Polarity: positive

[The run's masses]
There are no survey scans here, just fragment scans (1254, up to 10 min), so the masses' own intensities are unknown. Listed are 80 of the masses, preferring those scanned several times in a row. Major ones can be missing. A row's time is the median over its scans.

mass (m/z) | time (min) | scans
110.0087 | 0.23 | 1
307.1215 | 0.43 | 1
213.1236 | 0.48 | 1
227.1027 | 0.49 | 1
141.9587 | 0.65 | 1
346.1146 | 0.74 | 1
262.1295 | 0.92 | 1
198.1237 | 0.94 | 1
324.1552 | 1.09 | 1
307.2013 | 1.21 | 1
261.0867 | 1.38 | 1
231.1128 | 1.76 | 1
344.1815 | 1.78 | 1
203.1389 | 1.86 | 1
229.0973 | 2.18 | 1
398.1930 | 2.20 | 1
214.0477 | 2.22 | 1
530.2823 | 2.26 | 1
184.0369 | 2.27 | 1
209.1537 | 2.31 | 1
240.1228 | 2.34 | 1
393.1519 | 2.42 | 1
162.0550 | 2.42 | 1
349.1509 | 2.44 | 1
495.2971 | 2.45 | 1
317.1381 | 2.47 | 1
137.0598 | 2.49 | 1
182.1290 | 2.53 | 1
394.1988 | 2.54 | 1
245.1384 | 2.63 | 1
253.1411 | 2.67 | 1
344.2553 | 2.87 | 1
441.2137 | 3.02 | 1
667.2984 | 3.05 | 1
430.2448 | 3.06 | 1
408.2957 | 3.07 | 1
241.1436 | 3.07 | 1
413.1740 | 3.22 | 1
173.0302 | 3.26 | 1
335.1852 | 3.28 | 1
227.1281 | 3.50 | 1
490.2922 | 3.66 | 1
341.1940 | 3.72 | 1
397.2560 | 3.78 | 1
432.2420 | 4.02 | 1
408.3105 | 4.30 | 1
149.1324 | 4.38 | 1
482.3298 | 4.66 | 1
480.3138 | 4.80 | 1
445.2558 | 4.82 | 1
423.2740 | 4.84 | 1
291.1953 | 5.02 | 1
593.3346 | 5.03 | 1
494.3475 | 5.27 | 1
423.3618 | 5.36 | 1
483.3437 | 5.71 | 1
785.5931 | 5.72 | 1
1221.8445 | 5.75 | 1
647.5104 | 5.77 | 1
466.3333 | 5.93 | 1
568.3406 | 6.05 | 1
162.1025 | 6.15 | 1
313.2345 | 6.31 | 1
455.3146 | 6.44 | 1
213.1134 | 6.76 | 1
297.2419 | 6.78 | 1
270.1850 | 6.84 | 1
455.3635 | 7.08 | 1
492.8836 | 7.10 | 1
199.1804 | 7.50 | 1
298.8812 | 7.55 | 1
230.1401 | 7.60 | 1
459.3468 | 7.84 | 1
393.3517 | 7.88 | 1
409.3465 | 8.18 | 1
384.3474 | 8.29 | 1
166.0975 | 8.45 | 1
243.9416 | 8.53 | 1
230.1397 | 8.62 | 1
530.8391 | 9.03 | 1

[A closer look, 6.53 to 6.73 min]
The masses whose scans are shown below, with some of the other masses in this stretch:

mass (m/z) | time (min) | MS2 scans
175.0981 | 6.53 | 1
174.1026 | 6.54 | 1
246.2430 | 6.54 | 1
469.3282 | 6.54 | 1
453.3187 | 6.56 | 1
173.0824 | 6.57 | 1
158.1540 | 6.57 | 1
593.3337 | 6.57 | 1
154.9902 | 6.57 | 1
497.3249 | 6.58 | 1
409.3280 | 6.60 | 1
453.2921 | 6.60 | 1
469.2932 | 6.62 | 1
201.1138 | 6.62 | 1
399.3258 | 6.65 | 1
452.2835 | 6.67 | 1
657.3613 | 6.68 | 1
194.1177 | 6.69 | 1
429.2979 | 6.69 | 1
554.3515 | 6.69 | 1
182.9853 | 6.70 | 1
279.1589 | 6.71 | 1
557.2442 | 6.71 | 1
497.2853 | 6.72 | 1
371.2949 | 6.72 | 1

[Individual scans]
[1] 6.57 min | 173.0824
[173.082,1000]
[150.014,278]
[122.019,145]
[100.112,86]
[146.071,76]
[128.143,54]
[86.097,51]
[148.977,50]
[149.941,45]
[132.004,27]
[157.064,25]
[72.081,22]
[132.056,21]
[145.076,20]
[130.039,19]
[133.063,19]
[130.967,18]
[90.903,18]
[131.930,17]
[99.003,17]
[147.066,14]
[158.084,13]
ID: Ion formula probably C9H9N4+. The call may need more than this one scan.

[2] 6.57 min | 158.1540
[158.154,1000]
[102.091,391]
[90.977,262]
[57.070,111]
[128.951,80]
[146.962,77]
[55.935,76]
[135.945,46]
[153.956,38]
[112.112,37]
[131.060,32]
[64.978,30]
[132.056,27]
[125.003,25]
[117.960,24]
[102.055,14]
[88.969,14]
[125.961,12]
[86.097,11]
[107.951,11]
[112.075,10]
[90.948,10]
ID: Likely formula C9H19NO ([M+H]+, ion C9H20NO+).

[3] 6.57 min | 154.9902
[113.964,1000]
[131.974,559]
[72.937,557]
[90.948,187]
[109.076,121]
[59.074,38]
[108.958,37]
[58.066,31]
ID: Reads as inorganic or metal-containing ion.

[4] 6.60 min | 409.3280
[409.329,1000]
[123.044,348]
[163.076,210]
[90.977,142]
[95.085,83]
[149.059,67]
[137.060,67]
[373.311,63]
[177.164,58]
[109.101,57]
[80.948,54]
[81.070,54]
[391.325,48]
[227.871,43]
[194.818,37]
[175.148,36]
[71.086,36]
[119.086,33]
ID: Low-mass fragments fit 123.044 C7H7O2+, 119.086 C9H11+, 109.101 C8H13+, 95.085 C7H11+, 81.070 C6H9+, 71.086 C5H11+.

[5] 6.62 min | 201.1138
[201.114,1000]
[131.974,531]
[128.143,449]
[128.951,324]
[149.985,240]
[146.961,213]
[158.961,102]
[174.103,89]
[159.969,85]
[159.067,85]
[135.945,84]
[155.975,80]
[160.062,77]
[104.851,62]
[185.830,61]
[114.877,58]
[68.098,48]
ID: Precursor loses HCN to 174.103, C3H6 to 159.067. Low-mass fragments fit 174.103 C10H12N3+, 159.067 C8H7N4+.

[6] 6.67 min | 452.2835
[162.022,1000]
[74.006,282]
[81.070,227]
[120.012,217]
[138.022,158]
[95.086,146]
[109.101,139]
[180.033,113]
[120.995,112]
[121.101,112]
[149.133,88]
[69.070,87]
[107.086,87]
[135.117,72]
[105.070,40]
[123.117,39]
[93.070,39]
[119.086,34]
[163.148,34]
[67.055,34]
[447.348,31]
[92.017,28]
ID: [M+H]+ of C25H41NO4S; best candidate, uncertain: CC(=O)NC(CS(=O)CC=C(C)CCC=C(C)CCC=C(C)CCC=C(C)C)C(=O)O.
Assigned peaks:
69.070 C5H9+
74.006 C2H4NS+
81.070 C6H9+
95.086 C7H11+
107.086 C8H11+
109.101 C8H13+
120.012 C3H6NO2S+
120.995 C3H5O3S+
121.101 C9H13+
135.117 C10H15+
138.022 C3H8NO3S+
149.133 C11H17+
162.022 C5H8NO3S+
180.033 C5H10NO4S+
Ranked candidates for C25H41NO4S [M+H]+:
CC(=O)NC(CS(=O)CC=C(C)CCC=C(C)CCC=C(C)CCC=C(C)C)C(=O)O (0.53)
other (0.47)

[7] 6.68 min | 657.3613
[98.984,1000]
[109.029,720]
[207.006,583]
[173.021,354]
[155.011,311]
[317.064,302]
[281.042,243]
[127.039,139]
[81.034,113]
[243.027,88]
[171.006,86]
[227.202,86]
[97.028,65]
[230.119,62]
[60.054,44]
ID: Low-mass fragments fit 127.039 C6H7O3+, 109.029 C6H5O2+, 97.028 C5H5O2+, 81.034 C5H5O+. Tentative formulas, best first: C30H58O13P+ 0.42; C35H54NaO10+ 0.36.

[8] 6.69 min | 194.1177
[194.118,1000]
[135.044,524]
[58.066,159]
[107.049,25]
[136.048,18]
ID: [M]+ of C11H16NO2; best candidate, uncertain: (4-carboxyphenyl)methyl-trimethylazanium, C[N+](C)(C)Cc1ccc(C(=O)O)cc1.
Assigned peaks:
58.066 C3H8N+
107.049 C7H7O+ (loss of C4H9NO)
135.044 C8H7O2+ (loss of C3H9N)
194.118 C11H16NO2+ precursor
Ranked candidates for C11H16NO2 [M]+:
(4-carboxyphenyl)methyl-trimethylazanium, C[N+](C)(C)Cc1ccc(C(=O)O)cc1 (0.58)
(3-carboxyphenyl)methyl-trimethylazanium, C[N+](C)(C)Cc1cccc(C(=O)O)c1 (0.06)
other (0.36)

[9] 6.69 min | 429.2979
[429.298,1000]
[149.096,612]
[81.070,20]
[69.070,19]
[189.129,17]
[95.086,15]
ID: Ion formula probably C25H42NaO4+.
Assigned peaks:
149.096 C10H13O+
429.298 C25H42NaO4+ precursor

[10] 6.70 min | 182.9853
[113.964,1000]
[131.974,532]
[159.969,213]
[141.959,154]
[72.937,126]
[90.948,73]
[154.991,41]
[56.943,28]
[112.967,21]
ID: Reads as inorganic or metal-containing ion.

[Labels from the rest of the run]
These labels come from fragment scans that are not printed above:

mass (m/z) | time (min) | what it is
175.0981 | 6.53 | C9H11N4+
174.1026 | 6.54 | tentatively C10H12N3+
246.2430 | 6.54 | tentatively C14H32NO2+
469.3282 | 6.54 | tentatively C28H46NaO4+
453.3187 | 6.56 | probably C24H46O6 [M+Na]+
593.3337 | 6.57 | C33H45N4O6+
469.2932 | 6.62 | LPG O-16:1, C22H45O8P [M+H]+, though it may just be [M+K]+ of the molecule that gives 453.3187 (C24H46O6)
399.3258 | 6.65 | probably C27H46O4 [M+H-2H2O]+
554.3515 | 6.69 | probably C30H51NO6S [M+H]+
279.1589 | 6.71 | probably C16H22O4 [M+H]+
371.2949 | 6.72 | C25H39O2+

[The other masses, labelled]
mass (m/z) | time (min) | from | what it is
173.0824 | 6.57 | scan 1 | tentatively C9H9N4+
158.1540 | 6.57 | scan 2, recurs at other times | probably C9H19NO [M+H]+ (perhaps background, or a peak's tail)
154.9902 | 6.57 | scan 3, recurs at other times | probably an inorganic or metal-containing ion (perhaps background, or a peak's tail)
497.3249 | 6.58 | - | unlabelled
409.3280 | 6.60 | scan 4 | unlabelled
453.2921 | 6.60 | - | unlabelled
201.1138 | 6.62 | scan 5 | unlabelled
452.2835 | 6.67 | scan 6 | tentatively CC(=O)NC(CS(=O)CC=C(C)CCC=C(C)CCC=C(C)CCC=C(C)C)C(=O)O, C25H41NO4S [M+H]+
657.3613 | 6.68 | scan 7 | unlabelled
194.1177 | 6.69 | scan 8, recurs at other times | tentatively (4-carboxyphenyl)methyl-trimethylazanium, C11H16NO2 [M]+, usually a lab contaminant (perhaps background, or a peak's tail)
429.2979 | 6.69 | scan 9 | tentatively C25H42NaO4+
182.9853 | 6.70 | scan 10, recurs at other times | probably an inorganic or metal-containing ion (perhaps background, or a peak's tail)
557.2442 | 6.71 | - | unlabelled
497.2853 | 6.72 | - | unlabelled